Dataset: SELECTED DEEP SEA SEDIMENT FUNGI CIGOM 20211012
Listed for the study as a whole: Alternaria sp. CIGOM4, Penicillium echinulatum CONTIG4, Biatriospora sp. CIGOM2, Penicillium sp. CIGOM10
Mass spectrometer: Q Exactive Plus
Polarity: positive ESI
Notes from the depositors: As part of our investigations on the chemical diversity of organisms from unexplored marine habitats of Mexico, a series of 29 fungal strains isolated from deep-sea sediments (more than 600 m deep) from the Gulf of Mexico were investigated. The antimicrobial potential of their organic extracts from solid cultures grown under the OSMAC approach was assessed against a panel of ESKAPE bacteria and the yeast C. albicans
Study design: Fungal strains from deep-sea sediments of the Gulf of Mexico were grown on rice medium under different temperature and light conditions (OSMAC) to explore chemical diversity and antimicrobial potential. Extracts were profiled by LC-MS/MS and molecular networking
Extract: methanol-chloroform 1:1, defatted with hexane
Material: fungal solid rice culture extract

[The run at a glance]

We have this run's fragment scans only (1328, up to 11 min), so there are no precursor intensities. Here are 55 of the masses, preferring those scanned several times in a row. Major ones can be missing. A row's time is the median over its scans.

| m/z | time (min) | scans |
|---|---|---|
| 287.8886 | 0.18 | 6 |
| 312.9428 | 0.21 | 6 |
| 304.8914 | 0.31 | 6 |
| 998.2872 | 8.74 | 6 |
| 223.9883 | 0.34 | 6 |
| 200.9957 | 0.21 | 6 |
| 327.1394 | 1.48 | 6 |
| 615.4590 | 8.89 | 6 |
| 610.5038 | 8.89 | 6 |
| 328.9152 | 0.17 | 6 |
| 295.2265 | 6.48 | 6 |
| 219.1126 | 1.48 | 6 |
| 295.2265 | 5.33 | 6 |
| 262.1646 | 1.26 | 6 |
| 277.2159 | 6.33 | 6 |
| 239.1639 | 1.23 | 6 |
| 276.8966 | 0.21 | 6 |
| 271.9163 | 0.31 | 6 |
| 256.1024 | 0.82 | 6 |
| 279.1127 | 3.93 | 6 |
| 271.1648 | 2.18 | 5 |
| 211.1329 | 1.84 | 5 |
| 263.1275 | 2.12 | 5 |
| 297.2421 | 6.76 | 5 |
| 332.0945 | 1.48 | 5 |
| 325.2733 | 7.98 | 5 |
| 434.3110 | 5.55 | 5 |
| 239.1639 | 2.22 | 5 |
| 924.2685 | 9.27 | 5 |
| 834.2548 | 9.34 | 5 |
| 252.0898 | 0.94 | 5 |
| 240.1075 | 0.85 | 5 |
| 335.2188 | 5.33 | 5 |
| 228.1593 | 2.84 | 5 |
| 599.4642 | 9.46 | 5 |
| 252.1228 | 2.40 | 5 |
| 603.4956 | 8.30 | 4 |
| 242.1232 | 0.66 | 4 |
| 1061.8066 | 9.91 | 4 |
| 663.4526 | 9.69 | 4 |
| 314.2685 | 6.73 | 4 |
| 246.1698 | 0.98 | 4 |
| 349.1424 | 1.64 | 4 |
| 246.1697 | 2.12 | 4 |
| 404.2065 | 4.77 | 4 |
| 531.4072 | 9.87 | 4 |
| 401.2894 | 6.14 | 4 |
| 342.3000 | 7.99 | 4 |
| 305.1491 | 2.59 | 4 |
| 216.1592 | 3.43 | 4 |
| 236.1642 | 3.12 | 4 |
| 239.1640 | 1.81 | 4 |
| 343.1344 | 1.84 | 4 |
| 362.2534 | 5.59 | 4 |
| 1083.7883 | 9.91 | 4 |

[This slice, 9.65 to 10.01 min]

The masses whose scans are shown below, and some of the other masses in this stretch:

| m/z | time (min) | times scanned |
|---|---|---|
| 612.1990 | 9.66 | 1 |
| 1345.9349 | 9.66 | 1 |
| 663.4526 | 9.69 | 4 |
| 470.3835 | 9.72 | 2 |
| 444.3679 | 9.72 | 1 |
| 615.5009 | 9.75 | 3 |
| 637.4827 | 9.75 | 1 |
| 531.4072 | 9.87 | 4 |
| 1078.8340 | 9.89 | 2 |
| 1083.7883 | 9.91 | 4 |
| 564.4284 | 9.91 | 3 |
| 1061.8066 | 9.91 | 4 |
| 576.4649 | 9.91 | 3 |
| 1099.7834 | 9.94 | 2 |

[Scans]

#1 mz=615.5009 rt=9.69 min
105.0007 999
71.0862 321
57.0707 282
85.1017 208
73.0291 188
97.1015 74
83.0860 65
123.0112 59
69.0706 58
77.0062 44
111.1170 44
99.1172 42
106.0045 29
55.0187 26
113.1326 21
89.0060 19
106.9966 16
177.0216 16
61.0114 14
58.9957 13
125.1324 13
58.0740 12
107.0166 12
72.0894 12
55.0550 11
The ion is C36H71O5S+. Confidence 0.92. Class: Carboxylic acids and derivatives.
Assigned peaks:
57.0707 = C4H9+
69.0706 = C5H9+
71.0862 = C5H11+
73.0291 = C3H5O2+
77.0062 = C2H5OS+
83.0860 = C6H11+
85.1017 = C6H13+
97.1015 = C7H13+
99.1172 = C7H15+
105.0007 = C3H5O2S+
111.1170 = C8H15+
123.0112 = C3H7O3S+

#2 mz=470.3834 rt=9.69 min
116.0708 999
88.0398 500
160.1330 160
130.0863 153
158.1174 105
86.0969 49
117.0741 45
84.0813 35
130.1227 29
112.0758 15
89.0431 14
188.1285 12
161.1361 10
Ion formula probably C27H52NO5+. Confidence 0.57.
Assigned peaks:
86.0969 = C5H12N+
88.0398 = C3H6NO2+
116.0708 = C5H10NO2+
130.0863 = C6H12NO2+
158.1174 = C8H16NO2+
160.1330 = C8H18NO2+

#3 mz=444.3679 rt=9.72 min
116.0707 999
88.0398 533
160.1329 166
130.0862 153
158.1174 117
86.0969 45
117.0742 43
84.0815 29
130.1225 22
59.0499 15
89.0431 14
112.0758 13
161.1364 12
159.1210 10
Ion formula probably C25H50NO5+. Confidence 0.74.
Assigned peaks:
86.0969 = C5H12N+
88.0398 = C3H6NO2+
116.0707 = C5H10NO2+
130.0862 = C6H12NO2+
158.1174 = C8H16NO2+
160.1329 = C8H18NO2+

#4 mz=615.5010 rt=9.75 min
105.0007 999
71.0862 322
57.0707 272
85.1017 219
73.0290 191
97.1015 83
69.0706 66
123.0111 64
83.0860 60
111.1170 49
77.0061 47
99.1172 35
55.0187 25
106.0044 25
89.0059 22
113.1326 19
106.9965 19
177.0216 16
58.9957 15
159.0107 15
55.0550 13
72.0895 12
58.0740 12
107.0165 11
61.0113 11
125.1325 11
The ion is C36H71O5S+. Confidence 0.92.
Assigned peaks:
57.0707 = C4H9+
69.0706 = C5H9+
71.0862 = C5H11+
73.0290 = C3H5O2+
77.0061 = C2H5OS+
83.0860 = C6H11+
85.1017 = C6H13+
97.1015 = C7H13+
105.0007 = C3H5O2S+
111.1170 = C8H15+
123.0111 = C3H7O3S+

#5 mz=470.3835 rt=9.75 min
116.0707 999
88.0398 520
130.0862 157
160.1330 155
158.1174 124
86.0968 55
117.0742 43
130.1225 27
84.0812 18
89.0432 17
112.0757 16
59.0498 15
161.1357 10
Ion formula probably C27H52NO5+. Confidence 0.57.
Assigned peaks:
86.0968 = C5H12N+
88.0398 = C3H6NO2+
116.0707 = C5H10NO2+
130.0862 = C6H12NO2+
158.1174 = C8H16NO2+
160.1330 = C8H18NO2+

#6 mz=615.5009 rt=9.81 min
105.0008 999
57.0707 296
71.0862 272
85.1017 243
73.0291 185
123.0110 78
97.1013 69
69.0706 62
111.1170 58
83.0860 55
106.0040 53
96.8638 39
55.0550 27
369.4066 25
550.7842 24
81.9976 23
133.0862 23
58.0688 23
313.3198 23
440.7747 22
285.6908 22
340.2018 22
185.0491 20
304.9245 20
The ion is C36H71O5S+. Confidence 0.92. Class: Carboxylic acids and derivatives.
Assigned peaks:
57.0707 = C4H9+
69.0706 = C5H9+
71.0862 = C5H11+
73.0291 = C3H5O2+
83.0860 = C6H11+
85.1017 = C6H13+
97.1013 = C7H13+
105.0008 = C3H5O2S+
111.1170 = C8H15+
123.0110 = C3H7O3S+

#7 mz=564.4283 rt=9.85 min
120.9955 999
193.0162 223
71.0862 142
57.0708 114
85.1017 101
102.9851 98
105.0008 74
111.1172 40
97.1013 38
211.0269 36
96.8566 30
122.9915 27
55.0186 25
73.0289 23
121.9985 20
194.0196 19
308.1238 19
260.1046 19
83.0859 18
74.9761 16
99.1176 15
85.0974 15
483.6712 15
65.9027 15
C30H62NO6S+; most likely C30H58O6S as [M+NH4]+. No structure assigned. Confidence 0.94.
Ranked candidates for C30H58O6S [M+NH4]+:
Propanoic acid, 3,3'-sulfonylbis-, didodecyl ester, CCCCCCCCCCCCOC(=O)CCS(=O)(=O)CCC(=O)OCCCCCCCCCCCC, p=0.17
CCCCCCCCCCC(C)OC(=O)CCS(=O)(=O)CCC(=O)OC(C)CCCCCCCCCC (in silico), p=0.03
other, p=0.80
Assigned peaks:
57.0708 = C4H9+
71.0862 = C5H11+
85.1017 = C6H13+
102.9851 = C3H3O2S+
105.0008 = C3H5O2S+
111.1172 = C8H15+
120.9955 = C3H5O3S+

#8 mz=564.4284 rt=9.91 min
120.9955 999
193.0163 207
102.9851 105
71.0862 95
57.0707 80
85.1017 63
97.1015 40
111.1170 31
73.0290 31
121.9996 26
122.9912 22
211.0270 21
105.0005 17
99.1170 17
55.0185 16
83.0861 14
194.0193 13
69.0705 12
C30H62NO6S+; most likely C30H58O6S as [M+NH4]+. No structure assigned. Confidence 0.96.
Ranked candidates for C30H58O6S [M+NH4]+:
Propanoic acid, 3,3'-sulfonylbis-, didodecyl ester, CCCCCCCCCCCCOC(=O)CCS(=O)(=O)CCC(=O)OCCCCCCCCCCCC, p=0.17
CCCCCCCCCCC(C)OC(=O)CCS(=O)(=O)CCC(=O)OC(C)CCCCCCCCCC (in silico), p=0.03
other, p=0.80
Assigned peaks:
57.0707 = C4H9+
71.0862 = C5H11+
85.1017 = C6H13+
97.1015 = C7H13+
102.9851 = C3H3O2S+
120.9955 = C3H5O3S+
193.0163 = C6H9O5S+

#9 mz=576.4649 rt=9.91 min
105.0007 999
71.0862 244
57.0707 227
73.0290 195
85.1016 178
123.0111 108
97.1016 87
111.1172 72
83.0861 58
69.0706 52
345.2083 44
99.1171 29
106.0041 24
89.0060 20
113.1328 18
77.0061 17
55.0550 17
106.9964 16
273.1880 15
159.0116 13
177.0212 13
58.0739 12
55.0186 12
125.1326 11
C32H66NO5S+; most likely C32H62O5S as [M+NH4]+. No structure assigned. Confidence 0.91. Class: Carboxylic acids and derivatives.
Ranked candidates for C32H62O5S [M+NH4]+:
CCCCCCCCCCCCCCOC(=O)CCS(=O)CCC(=O)OCCCCCCCCCCCC (in silico), p=0.20
other, p=0.80
Assigned peaks:
57.0707 = C4H9+
69.0706 = C5H9+
71.0862 = C5H11+
73.0290 = C3H5O2+
83.0861 = C6H11+
85.1016 = C6H13+
97.1016 = C7H13+
105.0007 = C3H5O2S+
111.1172 = C8H15+
123.0111 = C3H7O3S+

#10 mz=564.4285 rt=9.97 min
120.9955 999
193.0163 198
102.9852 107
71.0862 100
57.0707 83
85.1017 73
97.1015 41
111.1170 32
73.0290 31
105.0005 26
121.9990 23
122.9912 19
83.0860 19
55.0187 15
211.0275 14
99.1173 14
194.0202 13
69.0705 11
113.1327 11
The ion is C30H62NO6S+. Confidence 0.97.
Assigned peaks:
57.0707 = C4H9+
71.0862 = C5H11+
85.1017 = C6H13+
97.1015 = C7H13+
102.9852 = C3H3O2S+
120.9955 = C3H5O3S+
193.0163 = C6H9O5S+

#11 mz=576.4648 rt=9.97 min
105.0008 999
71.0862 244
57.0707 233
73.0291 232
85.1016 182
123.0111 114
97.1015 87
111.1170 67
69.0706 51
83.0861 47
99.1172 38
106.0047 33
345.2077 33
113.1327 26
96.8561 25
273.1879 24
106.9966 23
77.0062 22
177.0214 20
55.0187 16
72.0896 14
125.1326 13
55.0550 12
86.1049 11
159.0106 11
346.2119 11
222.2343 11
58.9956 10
C32H66NO5S+; most likely C32H62O5S as [M+NH4]+. No structure assigned. Confidence 0.91.
Ranked candidates for C32H62O5S [M+NH4]+:
CCCCCCCCCCCCCCOC(=O)CCS(=O)CCC(=O)OCCCCCCCCCCCC (in silico), p=0.20
other, p=0.80
Assigned peaks:
57.0707 = C4H9+
69.0706 = C5H9+
71.0862 = C5H11+
73.0291 = C3H5O2+
83.0861 = C6H11+
85.1016 = C6H13+
97.1015 = C7H13+
105.0008 = C3H5O2S+
111.1170 = C8H15+
123.0111 = C3H7O3S+

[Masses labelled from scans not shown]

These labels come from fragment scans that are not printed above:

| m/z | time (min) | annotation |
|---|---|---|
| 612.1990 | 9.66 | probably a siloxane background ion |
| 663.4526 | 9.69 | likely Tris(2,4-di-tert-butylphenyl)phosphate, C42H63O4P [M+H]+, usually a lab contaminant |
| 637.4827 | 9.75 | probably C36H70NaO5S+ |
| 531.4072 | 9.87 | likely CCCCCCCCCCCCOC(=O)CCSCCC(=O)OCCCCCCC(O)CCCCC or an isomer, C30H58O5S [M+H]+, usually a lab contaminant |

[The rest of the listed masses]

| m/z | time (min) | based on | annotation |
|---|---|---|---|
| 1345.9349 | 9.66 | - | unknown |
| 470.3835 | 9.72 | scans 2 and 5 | tentatively C27H52NO5+ |
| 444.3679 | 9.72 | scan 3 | tentatively C25H50NO5+ |
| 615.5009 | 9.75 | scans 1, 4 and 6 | C36H71O5S+ |
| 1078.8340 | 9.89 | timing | probably [2M+NH4]+ of the molecule that gives 531.4072 (likely CCCCCCCCCCCCOC(=O)CCSCCC(=O)OCCCCCCC(O)CCCCC or an isomer), usually a lab contaminant |
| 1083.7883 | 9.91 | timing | probably [2M+Na]+ of the molecule that gives 531.4072 (likely CCCCCCCCCCCCOC(=O)CCSCCC(=O)OCCCCCCC(O)CCCCC or an isomer), usually a lab contaminant |
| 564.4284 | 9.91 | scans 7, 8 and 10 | probably C30H58O6S [M+NH4]+ |
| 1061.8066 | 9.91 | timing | probably [2M+H]+ of the molecule that gives 531.4072 (likely CCCCCCCCCCCCOC(=O)CCSCCC(=O)OCCCCCCC(O)CCCCC or an isomer), usually a lab contaminant |
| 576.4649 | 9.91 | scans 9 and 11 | probably C32H62O5S [M+NH4]+ |
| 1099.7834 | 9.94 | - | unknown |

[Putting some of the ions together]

- At 9.87 min, 4 masses probably come from one molecule, likely CCCCCCCCCCCCOC(=O)CCSCCC(=O)OCCCCCCC(O)CCCCC or an isomer (C30H58O5S), usually a lab contaminant: 531.4072 [M+H]+, 1061.8066 [2M+H]+, 1083.7883 [2M+Na]+ and 1078.8340 [2M+NH4]+.